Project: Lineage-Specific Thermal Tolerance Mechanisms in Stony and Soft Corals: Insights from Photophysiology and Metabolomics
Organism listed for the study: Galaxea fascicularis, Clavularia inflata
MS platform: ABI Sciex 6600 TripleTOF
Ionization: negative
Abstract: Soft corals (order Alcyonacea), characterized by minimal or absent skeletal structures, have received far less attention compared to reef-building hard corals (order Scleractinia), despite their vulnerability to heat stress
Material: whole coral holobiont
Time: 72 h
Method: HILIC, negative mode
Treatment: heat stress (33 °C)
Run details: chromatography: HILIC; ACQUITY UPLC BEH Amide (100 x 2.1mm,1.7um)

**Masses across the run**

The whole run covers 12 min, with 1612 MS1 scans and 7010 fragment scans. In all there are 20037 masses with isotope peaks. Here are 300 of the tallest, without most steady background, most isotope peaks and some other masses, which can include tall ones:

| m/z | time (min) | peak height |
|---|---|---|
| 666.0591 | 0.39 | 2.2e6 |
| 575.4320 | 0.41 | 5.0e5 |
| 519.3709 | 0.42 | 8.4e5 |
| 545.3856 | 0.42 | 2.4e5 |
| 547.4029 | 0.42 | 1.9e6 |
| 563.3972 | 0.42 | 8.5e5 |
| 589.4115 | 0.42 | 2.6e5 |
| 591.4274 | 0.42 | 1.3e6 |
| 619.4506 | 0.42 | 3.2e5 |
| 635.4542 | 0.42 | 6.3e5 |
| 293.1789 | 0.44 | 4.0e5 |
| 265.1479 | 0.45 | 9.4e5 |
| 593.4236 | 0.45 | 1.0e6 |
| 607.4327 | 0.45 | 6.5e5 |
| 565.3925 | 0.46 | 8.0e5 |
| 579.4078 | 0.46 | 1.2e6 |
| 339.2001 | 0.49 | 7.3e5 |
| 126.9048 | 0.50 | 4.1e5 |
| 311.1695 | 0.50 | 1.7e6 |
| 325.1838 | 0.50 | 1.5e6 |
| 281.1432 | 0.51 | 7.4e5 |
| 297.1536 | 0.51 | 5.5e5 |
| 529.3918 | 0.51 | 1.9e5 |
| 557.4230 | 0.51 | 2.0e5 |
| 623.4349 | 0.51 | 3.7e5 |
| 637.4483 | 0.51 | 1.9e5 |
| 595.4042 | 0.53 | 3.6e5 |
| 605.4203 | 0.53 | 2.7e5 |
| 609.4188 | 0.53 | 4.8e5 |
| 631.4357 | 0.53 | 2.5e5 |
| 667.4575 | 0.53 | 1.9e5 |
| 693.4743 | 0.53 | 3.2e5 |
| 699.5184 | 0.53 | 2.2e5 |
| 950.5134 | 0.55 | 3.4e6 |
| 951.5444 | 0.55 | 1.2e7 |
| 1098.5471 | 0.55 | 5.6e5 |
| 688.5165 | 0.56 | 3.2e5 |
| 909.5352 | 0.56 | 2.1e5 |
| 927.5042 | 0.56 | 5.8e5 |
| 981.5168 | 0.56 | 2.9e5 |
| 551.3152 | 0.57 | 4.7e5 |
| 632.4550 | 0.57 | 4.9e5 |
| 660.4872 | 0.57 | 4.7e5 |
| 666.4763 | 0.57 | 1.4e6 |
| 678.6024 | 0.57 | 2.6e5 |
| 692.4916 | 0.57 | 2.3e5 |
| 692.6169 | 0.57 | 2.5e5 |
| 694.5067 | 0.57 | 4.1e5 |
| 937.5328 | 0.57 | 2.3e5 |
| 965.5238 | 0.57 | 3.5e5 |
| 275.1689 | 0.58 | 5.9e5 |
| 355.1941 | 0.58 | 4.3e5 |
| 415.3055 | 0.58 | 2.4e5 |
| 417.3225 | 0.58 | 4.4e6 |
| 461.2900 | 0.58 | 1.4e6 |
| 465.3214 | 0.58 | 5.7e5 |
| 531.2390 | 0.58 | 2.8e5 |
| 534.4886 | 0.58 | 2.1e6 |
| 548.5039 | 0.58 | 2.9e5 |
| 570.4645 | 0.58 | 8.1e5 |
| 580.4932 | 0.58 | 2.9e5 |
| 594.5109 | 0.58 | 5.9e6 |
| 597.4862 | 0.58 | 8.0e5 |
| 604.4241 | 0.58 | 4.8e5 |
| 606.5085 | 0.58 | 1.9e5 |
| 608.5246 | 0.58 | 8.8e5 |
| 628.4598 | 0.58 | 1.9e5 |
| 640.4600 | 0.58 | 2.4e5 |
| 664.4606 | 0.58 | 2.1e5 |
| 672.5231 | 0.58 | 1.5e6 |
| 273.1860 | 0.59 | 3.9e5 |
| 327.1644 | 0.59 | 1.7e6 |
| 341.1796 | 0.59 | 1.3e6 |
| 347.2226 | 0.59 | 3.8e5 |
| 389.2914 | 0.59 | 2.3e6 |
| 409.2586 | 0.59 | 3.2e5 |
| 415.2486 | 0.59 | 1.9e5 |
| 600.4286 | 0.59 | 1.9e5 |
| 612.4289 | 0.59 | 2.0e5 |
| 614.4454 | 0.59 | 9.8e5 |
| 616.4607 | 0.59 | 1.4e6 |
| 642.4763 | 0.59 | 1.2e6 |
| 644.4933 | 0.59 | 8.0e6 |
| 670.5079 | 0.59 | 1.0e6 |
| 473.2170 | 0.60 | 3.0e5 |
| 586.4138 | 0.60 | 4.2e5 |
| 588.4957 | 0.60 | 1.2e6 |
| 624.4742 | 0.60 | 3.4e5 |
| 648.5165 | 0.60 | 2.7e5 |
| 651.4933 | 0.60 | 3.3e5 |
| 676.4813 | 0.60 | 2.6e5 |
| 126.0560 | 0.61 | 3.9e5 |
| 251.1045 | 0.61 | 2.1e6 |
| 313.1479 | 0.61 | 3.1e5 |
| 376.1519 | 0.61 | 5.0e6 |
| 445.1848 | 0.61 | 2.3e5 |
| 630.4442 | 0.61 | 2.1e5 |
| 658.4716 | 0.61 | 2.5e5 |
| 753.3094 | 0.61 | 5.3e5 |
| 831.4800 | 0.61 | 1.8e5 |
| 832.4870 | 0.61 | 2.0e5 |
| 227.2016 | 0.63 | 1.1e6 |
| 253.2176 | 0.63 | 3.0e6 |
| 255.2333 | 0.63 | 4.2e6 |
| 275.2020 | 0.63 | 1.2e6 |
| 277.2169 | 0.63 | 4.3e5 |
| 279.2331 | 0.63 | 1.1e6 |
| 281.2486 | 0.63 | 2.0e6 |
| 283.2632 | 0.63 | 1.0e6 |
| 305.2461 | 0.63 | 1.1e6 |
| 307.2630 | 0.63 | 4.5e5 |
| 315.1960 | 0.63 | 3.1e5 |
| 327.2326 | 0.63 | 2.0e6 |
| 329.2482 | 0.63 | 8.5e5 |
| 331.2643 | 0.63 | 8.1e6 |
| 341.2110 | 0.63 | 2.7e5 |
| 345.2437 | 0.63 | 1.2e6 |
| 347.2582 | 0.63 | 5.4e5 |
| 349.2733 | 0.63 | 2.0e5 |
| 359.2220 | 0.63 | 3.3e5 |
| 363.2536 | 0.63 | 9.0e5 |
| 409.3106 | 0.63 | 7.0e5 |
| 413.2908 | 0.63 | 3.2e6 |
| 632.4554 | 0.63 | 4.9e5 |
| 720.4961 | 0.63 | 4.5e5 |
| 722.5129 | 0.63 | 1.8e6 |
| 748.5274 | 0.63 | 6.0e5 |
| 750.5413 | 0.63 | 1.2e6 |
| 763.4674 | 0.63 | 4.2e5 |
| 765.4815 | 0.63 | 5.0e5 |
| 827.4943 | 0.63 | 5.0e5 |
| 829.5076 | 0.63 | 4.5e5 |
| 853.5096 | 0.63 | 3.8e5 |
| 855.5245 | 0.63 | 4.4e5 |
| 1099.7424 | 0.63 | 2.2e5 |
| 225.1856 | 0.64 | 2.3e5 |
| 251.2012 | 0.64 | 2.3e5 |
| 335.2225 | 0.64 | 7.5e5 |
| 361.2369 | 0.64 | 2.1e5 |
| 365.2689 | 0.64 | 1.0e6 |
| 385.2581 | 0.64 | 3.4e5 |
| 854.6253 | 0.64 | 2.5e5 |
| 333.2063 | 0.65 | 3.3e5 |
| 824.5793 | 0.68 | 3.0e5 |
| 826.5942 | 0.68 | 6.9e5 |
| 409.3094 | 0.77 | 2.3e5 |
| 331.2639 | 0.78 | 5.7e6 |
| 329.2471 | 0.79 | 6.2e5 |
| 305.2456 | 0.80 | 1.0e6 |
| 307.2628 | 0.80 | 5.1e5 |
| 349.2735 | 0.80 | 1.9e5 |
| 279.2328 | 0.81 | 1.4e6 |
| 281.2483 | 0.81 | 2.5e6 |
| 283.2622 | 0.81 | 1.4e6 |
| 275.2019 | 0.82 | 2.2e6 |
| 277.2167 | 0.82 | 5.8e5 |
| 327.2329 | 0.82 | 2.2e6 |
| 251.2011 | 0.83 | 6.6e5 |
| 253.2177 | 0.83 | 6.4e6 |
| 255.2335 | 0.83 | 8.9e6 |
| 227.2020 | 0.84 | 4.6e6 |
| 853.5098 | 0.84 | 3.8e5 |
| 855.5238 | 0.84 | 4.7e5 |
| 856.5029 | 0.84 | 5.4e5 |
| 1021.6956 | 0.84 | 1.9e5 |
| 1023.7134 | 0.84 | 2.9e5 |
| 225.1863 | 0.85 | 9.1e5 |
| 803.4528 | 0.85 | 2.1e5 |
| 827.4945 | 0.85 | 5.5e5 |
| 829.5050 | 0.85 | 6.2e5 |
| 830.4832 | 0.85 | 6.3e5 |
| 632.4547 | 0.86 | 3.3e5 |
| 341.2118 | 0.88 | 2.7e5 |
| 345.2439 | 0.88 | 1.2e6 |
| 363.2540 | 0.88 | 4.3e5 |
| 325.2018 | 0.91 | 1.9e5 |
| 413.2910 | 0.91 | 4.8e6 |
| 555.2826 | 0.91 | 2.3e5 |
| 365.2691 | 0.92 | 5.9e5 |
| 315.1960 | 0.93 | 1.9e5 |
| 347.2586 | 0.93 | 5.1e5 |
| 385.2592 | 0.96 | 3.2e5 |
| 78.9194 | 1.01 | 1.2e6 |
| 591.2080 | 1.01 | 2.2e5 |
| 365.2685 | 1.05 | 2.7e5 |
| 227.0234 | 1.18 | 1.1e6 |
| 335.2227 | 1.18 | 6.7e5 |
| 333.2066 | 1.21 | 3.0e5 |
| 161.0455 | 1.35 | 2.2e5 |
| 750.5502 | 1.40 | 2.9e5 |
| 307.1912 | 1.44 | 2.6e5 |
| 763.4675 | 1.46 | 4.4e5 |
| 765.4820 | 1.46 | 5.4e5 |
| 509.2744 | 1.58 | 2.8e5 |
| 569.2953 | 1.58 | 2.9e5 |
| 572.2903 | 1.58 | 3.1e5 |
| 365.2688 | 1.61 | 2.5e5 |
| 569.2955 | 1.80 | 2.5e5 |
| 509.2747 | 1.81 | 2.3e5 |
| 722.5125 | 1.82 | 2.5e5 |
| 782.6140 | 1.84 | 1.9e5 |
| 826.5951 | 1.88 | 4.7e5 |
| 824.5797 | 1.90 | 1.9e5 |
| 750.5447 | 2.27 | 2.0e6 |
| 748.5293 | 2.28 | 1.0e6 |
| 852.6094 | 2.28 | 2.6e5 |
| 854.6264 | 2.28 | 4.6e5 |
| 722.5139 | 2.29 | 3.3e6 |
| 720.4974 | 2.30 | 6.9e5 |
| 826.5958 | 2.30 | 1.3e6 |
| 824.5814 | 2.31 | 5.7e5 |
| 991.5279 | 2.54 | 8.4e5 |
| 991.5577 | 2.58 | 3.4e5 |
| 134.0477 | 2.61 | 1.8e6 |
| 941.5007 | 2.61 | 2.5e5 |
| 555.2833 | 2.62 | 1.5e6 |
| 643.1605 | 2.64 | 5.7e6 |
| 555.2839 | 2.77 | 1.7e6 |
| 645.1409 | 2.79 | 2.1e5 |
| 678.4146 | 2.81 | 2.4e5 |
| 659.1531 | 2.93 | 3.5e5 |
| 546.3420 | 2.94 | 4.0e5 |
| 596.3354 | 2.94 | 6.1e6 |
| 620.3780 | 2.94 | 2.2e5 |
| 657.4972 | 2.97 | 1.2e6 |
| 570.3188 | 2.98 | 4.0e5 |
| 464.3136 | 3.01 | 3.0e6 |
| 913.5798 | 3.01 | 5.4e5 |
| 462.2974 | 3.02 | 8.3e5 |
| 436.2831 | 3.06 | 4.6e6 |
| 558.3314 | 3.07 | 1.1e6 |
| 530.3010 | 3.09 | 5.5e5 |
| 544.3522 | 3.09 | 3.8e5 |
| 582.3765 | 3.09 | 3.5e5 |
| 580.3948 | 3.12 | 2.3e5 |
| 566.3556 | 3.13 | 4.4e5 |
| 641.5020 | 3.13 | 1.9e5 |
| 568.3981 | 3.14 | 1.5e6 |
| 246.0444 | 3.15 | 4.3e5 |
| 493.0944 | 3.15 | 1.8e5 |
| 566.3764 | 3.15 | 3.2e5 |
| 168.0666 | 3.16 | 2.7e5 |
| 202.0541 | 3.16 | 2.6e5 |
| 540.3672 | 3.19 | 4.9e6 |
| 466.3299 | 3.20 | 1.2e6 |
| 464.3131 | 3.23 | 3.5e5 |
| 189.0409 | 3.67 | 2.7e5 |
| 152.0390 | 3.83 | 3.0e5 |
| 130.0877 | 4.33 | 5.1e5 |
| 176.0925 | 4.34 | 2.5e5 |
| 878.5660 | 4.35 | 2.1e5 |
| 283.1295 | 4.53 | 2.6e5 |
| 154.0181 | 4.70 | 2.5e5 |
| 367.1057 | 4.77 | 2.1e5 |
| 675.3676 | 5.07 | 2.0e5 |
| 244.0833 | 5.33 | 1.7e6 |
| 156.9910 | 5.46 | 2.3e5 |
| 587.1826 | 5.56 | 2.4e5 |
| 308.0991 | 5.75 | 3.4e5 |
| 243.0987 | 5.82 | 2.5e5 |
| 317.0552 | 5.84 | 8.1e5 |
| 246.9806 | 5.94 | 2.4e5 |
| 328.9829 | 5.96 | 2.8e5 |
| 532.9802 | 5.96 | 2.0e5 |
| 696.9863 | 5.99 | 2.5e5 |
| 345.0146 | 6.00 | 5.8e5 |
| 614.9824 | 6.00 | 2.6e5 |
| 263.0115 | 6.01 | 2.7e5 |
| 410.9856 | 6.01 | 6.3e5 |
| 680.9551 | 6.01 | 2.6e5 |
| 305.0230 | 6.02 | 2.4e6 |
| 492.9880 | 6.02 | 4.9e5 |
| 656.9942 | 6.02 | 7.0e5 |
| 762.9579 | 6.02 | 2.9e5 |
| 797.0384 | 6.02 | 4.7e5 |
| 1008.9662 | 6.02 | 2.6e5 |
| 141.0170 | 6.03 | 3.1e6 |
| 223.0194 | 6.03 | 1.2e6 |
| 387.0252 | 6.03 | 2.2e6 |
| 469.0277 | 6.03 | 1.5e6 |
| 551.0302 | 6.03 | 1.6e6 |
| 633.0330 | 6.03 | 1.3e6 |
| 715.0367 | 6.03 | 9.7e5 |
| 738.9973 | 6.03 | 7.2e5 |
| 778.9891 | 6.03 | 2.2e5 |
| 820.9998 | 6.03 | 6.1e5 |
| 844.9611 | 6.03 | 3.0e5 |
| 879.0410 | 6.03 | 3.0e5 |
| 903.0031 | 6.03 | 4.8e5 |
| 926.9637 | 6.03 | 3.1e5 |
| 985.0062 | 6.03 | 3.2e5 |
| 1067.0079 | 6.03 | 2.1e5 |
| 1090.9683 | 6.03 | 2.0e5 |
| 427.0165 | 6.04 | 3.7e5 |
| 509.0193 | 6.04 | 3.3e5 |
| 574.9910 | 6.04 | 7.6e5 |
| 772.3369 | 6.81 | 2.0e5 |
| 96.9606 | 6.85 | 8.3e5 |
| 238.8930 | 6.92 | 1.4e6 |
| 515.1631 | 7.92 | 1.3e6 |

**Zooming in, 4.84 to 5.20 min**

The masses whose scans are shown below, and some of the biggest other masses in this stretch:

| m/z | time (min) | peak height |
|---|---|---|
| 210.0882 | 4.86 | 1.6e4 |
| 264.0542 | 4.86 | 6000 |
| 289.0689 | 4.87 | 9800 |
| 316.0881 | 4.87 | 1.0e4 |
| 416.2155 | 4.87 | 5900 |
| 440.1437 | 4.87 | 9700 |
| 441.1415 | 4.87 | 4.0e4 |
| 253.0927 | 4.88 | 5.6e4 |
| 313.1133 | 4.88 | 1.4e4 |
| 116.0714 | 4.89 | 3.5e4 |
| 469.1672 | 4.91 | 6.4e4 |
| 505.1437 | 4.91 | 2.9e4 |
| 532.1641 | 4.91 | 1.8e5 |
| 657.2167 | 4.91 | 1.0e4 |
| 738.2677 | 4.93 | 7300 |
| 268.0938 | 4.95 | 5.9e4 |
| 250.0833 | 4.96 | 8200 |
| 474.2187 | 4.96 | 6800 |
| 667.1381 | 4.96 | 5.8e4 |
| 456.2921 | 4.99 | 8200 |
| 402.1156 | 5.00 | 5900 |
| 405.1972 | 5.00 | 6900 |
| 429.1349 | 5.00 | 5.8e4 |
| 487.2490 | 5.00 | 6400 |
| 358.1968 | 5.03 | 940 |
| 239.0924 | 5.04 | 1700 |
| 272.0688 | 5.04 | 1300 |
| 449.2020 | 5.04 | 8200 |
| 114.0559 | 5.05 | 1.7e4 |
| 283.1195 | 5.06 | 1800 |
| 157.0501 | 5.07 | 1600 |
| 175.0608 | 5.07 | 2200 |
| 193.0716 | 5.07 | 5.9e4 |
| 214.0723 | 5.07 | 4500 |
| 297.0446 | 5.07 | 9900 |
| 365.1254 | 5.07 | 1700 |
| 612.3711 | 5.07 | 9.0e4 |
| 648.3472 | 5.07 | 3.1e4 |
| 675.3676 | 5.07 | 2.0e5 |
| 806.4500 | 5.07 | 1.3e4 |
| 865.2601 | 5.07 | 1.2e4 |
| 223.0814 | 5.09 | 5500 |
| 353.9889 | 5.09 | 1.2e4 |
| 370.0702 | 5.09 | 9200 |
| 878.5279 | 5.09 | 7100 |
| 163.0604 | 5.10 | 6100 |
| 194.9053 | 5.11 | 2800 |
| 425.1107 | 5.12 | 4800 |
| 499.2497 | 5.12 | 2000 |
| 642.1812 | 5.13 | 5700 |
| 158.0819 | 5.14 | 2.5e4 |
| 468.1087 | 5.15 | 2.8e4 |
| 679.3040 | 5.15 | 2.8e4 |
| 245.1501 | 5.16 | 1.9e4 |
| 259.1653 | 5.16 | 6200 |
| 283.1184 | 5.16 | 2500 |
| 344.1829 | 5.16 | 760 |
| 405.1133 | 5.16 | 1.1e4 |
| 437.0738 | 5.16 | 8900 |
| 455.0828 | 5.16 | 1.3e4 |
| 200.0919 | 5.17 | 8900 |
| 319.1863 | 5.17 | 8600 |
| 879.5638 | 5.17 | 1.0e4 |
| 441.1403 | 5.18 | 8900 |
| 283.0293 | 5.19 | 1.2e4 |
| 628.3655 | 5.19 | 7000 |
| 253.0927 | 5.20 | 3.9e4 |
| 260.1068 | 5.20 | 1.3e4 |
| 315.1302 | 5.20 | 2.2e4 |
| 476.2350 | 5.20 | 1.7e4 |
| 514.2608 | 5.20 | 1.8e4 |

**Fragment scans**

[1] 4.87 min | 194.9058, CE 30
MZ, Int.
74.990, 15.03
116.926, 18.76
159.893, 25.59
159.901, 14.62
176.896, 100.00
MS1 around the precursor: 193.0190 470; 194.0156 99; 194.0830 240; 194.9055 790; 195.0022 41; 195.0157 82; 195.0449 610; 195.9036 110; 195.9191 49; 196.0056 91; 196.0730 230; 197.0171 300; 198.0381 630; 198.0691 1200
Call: Reads as inorganic or metal-containing ion.

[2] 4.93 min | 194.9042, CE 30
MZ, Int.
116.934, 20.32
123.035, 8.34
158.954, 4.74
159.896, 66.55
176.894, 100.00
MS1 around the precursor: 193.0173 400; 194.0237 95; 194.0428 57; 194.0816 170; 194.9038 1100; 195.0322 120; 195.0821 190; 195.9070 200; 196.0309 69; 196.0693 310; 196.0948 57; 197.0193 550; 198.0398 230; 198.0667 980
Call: Reads as inorganic or metal-containing ion.

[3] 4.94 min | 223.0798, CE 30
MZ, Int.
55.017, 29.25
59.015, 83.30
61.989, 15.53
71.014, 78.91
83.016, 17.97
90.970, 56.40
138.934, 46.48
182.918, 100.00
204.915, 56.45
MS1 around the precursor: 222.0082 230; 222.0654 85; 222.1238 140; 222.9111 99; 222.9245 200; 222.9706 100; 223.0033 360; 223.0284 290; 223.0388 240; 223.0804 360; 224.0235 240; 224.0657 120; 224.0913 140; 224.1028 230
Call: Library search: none. Formula: undetermined. By mass alone: 71.014 C3H3O2-, 59.015 C2H3O2-. The spectrum may be mixed.

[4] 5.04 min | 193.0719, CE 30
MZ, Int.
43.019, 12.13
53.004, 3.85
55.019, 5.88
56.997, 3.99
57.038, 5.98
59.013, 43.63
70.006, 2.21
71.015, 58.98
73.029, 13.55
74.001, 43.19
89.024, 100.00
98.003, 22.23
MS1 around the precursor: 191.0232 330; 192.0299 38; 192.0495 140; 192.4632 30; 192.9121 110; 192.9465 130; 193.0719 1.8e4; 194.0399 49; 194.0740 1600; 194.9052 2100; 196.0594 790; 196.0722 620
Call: Assigned ions: 89.024 C3H5O3-, 59.013 C2H3O2-. Likely formula C7H14O6 ([M-H]-, ion C7H13O6-).

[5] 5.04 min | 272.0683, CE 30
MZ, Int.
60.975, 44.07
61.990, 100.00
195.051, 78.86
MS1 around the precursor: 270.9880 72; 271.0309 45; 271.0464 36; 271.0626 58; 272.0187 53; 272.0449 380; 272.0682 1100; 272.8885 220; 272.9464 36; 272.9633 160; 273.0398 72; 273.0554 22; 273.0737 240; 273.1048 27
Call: Tentative composition C10H14N3O4S-. A better scan would help confirm this.

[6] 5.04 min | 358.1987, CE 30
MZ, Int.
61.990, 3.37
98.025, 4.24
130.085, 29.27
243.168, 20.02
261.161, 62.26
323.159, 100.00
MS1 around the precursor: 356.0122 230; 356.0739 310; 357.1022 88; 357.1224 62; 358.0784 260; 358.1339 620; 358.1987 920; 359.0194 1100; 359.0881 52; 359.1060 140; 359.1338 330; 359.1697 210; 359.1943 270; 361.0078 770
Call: Likely formula C16H29N3O6 ([M-H]-, ion C16H28N3O6-).
Structure candidates for C16H29N3O6 [M-H]-, most likely first: Asp-Ile-Leu, CCC(C)C(NC(=O)C(N)CC(=O)O)C(=O)NC(CC(C)C)C(=O)O (5%); Asp-Ile-Ile, CCC(C)C(NC(=O)C(NC(=O)C(N)CC(=O)O)C(C)CC)C(=O)O (4%); Asp-Leu-Leu, CC(C)CC(NC(=O)C(CC(C)C)NC(=O)C(N)CC(=O)O)C(=O)O (3%); Asp-Leu-Ile, CCC(C)C(NC(=O)C(CC(C)C)NC(=O)C(N)CC(=O)O)C(=O)O (3%); none of these (85%)

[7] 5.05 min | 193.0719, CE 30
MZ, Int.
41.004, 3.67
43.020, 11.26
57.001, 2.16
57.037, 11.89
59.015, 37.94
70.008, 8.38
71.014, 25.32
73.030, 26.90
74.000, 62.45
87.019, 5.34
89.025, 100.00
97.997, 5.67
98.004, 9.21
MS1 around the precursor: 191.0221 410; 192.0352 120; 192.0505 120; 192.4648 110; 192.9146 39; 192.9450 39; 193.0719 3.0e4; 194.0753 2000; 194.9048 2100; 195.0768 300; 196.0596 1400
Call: Assigned ions: 89.025 C3H5O3-, 59.015 C2H3O2-. Likely formula C7H14O6 ([M-H]-, ion C7H13O6-).

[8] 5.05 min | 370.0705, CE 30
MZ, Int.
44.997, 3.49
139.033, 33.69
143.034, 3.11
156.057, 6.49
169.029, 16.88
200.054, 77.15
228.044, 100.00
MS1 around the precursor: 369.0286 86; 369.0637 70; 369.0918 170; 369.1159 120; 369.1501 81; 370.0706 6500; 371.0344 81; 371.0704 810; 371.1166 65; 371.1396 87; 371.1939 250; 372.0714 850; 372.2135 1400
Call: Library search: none. Ranked ion formulas (unconfirmed): C14H16N3O7S- 0.75. If right, neutral C14H17N3O7S, [M-H]-. Under C14H16N3O7S-: fragments: 228.044 C8H10N3O3S-, 200.054 C12H10NS-.

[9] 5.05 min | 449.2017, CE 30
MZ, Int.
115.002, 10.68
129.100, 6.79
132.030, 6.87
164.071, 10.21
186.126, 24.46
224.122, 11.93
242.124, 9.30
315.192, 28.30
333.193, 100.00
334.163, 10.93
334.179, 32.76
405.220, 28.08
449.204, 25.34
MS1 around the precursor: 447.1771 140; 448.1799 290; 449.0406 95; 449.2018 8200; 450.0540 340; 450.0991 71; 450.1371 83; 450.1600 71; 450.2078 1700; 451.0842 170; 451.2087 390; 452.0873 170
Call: Peaks explained: 334.163 C13H24N3O7-, 164.071 C9H10NO2-. Likely formula C21H30N4O7 ([M-H]-, ion C21H29N4O7-). Class: Polypeptides.

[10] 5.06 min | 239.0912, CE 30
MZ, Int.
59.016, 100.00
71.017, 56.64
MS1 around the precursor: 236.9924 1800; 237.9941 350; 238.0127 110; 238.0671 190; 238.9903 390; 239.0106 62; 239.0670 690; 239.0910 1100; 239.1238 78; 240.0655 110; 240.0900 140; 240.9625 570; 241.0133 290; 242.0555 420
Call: Tentative composition C12H15O5-. A better scan would help confirm this. Some main peaks are unassigned, so the spectrum may be mixed. The spectrum may be mixed.

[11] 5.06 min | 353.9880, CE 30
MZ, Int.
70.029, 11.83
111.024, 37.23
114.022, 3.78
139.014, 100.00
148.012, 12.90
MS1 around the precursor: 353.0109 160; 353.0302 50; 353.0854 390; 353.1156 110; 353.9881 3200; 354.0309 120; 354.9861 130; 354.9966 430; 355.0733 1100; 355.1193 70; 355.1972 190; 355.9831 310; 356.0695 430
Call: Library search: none. Formula: undetermined. By mass alone: 139.014 C5H3N2O3-, 70.029 C3H4NO-.

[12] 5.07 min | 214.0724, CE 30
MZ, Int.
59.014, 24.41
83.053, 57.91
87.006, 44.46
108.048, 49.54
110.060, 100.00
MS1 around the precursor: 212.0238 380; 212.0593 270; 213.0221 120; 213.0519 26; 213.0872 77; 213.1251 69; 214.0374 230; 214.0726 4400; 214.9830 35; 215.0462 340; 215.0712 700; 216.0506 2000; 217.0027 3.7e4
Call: Tentative composition C9H12NO5-. Another ion of the same compound would help confirm this. Some main peaks are unassigned, so the spectrum may be mixed.

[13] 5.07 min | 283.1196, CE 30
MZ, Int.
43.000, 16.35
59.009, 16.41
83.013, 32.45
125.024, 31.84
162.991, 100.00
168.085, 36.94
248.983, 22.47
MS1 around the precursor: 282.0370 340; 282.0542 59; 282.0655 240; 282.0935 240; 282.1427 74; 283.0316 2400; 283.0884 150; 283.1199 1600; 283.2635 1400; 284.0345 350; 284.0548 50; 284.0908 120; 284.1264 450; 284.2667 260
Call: Tentative composition C14H19O6-. A better scan would help confirm this. Some main peaks are unassigned, so the spectrum may be mixed. The spectrum may be mixed.

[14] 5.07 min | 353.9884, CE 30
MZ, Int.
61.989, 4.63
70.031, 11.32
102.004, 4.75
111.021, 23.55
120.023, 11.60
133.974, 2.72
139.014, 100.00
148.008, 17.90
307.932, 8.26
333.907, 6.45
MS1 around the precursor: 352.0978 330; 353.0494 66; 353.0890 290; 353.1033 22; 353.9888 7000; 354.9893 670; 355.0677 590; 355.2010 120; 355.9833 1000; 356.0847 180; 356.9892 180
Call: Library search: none. Formula: undetermined. By mass alone: 139.014 C5H3N2O3-, 70.031 C3H4NO-.

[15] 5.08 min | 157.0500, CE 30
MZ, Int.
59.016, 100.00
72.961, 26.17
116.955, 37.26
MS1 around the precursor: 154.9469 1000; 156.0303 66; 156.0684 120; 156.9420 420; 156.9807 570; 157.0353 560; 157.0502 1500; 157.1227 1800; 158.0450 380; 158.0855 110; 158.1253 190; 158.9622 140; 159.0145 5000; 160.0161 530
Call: Likely formula C7H10O4 ([M-H]-, ion C7H9O4-). Some main peaks are unassigned, so the spectrum may be mixed. The spectrum may be mixed.

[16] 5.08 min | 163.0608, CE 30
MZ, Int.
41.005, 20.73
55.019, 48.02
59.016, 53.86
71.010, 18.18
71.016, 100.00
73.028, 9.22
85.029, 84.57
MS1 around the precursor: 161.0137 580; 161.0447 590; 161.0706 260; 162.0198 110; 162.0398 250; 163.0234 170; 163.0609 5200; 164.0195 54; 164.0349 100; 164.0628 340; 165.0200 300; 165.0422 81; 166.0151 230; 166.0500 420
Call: Peaks explained: 85.029 C4H5O2-, 55.019 C3H3O-. Ion formula C6H11O5-; adduct and structure open. Some main peaks are unassigned, so the spectrum may be mixed.

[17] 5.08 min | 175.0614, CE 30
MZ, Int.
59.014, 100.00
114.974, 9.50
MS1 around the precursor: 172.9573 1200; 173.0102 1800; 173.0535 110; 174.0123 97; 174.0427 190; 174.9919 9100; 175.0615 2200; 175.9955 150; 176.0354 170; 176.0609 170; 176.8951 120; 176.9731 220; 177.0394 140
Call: Likely formula C7H12O5 ([M-H]-, ion C7H11O5-). The spectrum may be mixed.

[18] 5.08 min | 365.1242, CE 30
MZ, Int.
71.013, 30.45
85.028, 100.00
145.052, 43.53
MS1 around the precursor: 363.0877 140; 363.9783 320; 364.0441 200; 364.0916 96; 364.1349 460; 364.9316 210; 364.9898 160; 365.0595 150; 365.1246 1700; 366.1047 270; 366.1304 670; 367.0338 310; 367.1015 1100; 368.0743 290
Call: Fragment formulas: 145.052 C6H9O4-, 71.013 C3H3O2-. Tentative composition C18H21O8-.

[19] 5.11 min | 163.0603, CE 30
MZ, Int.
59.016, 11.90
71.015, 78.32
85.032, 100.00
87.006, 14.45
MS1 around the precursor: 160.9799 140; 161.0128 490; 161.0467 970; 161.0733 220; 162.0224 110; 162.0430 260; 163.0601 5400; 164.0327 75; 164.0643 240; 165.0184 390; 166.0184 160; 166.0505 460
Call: Ion formula C6H11O5-; adduct and structure open. A better scan would help confirm this. Some main peaks are unassigned, so the spectrum may be mixed.

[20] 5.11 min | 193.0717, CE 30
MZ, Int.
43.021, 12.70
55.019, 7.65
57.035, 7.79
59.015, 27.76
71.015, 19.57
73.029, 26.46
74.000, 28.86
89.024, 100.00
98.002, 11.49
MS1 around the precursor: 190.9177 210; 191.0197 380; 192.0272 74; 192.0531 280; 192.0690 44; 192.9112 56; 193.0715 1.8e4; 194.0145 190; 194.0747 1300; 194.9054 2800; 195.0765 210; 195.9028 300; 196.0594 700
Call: Peaks explained: 89.024 C3H5O3-, 59.015 C2H3O2-. Likely formula C7H14O6 ([M-H]-, ion C7H13O6-).

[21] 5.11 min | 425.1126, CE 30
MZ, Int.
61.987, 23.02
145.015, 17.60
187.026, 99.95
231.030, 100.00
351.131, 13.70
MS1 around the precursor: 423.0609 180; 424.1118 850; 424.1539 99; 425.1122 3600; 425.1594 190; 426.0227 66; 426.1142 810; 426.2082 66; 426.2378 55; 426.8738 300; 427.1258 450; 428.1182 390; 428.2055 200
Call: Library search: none. Ranked ion formulas (unconfirmed): C17H21N4O7S- 0.33. By mass alone: 145.015 C5H5O5-.

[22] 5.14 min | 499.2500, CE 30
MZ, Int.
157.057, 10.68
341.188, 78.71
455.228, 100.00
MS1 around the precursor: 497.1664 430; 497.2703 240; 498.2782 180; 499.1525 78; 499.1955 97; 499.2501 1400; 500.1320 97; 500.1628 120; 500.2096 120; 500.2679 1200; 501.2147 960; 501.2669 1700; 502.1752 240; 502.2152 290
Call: Tentative composition C19H34F3N6O6-. Another ion of the same compound would help confirm this.

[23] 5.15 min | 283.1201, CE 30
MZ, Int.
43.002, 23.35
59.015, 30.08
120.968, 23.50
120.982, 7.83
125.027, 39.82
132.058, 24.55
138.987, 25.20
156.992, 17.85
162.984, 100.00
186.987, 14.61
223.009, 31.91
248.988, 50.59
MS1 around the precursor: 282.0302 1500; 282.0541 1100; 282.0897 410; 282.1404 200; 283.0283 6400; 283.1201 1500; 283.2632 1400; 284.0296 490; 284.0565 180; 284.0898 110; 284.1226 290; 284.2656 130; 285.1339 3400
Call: Tentative composition C14H19O6-. A better scan would help confirm this. Some main peaks are unassigned, so the spectrum may be mixed. The spectrum may be mixed.

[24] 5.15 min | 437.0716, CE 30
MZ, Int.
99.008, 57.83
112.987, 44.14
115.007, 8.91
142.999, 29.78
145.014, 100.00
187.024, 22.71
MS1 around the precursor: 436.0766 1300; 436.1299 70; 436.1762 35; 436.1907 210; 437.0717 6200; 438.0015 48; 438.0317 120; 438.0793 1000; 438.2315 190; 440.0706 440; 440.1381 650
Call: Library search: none. Ranked ion formulas (unconfirmed): C19H17O12- 0.74; C13H18N4O11P- 0.25. If right, neutral C19H18O12, [M-H]-. Under C19H17O12-: fragment formulas: 145.014 C5H5O5-, 99.008 C4H3O3-.

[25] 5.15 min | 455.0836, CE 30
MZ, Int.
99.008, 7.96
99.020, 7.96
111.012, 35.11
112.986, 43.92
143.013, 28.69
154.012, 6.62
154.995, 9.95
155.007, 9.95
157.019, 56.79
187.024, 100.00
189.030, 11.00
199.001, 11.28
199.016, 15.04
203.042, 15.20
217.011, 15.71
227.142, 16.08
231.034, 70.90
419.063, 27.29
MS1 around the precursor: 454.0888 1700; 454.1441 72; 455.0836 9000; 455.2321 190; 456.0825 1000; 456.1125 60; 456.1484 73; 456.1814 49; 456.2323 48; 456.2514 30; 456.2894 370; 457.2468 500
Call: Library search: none. Formula: undetermined. Losses from the precursor: 2 H2O to 419.063. By mass alone: 99.020 C3H3N2O2-.

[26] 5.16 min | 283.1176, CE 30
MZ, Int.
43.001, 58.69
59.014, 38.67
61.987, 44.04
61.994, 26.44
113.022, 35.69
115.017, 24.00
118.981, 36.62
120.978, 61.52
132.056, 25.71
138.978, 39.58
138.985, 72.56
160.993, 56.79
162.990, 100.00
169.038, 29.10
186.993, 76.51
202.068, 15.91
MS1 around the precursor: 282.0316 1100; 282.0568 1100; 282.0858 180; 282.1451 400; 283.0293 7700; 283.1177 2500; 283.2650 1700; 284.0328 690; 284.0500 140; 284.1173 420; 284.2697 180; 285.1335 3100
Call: Tentative composition C14H19O6-. A better scan would help confirm this. Some main peaks are unassigned, so the spectrum may be mixed. The spectrum may be mixed.

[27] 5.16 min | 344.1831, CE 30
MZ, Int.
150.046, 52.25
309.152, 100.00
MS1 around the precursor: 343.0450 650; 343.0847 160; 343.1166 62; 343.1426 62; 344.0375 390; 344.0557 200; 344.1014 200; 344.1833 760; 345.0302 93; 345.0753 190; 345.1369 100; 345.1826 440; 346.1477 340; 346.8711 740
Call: Ion formula C15H26N3O6-; adduct and structure open. A better scan would help confirm this. Some main peaks are unassigned, so the spectrum may be mixed. The spectrum may be mixed.

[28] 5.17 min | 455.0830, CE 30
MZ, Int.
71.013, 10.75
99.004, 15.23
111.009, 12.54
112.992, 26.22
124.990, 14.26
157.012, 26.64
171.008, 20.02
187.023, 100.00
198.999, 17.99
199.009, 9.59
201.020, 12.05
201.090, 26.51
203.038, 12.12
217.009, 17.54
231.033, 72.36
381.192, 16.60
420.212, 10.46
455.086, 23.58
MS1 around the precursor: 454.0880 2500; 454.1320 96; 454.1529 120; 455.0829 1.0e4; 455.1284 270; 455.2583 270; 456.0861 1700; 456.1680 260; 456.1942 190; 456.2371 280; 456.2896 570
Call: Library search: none. Formula: undetermined. By mass alone: 111.009 C5H3O3-, 71.013 C3H3O2-.

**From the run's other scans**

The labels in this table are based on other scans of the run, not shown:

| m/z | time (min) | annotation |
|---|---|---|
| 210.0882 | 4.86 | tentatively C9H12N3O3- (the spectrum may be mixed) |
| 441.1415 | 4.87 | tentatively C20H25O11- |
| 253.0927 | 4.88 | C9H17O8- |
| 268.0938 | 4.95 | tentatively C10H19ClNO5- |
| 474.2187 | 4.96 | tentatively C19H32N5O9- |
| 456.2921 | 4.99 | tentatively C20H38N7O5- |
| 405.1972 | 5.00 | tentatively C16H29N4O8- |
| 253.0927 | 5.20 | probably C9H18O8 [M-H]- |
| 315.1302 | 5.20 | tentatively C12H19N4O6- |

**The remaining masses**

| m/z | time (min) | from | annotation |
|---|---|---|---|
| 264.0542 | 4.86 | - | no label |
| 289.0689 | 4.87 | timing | probably [M+Cl]- of the molecule that gives 253.0927 (C9H18O8) |
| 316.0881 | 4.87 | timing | probably [M+NO3]- of the molecule that gives 253.0927 (C9H18O8) |
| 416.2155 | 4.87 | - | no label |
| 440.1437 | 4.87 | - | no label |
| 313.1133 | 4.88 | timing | probably [M+CH3COO]- of the molecule that gives 253.0927 (C9H18O8) |
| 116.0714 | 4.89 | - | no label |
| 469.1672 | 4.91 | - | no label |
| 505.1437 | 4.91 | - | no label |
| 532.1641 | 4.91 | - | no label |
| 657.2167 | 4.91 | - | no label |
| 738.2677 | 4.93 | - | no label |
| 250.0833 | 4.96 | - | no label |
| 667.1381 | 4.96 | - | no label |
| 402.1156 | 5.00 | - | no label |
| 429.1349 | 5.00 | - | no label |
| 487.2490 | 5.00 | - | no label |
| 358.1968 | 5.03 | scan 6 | probably C16H29N3O6 [M-H]- |
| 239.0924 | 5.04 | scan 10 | tentatively C12H15O5- (the spectrum may be mixed) |
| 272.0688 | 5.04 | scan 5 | tentatively C10H14N3O4S- |
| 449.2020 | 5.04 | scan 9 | probably C21H30N4O7 [M-H]- |
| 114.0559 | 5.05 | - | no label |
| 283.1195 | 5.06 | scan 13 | tentatively C14H19O6- (the spectrum may be mixed) |
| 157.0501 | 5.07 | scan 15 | probably C7H10O4 [M-H]- (the spectrum may be mixed) |
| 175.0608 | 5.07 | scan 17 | probably C7H12O5 [M-H]- (the spectrum may be mixed) |
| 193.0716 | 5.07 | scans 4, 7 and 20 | probably C7H14O6 [M-H]- |
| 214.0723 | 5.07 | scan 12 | tentatively C9H12NO5- (the spectrum may be mixed) |
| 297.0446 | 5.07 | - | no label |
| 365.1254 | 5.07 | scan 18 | tentatively C18H21O8- |
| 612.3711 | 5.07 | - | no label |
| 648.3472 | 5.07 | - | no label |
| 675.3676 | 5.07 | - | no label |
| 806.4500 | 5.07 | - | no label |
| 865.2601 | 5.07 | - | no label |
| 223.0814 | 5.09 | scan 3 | no label |
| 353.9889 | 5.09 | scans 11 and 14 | no label |
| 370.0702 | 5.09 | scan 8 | no label |
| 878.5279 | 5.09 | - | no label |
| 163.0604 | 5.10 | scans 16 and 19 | probably C6H11O5- (the spectrum may be mixed) |
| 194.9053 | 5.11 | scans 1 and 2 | probably an inorganic or metal-containing ion |
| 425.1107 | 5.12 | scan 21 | no label |
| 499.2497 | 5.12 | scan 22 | tentatively C19H34F3N6O6- |
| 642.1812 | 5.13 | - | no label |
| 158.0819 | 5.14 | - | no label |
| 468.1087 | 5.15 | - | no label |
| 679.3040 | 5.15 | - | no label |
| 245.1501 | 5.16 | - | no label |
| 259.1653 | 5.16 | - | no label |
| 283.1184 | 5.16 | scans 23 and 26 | tentatively C14H19O6- (the spectrum may be mixed) |
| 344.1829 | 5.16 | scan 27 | probably C15H26N3O6- (the spectrum may be mixed) |
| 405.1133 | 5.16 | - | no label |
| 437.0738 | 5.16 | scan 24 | no label |
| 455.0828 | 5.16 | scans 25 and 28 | no label |
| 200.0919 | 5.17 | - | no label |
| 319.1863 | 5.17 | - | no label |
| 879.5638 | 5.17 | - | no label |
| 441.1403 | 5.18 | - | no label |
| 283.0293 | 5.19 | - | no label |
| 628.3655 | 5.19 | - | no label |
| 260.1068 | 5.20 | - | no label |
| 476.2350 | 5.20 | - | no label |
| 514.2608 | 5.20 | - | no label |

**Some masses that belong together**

- At 4.88 min, 4 masses probably come from one molecule, C9H18O8: 253.0927 [M-H]-, 313.1133 [M+CH3COO]-, 289.0689 [M+Cl]- and 316.0881 [M+NO3]-.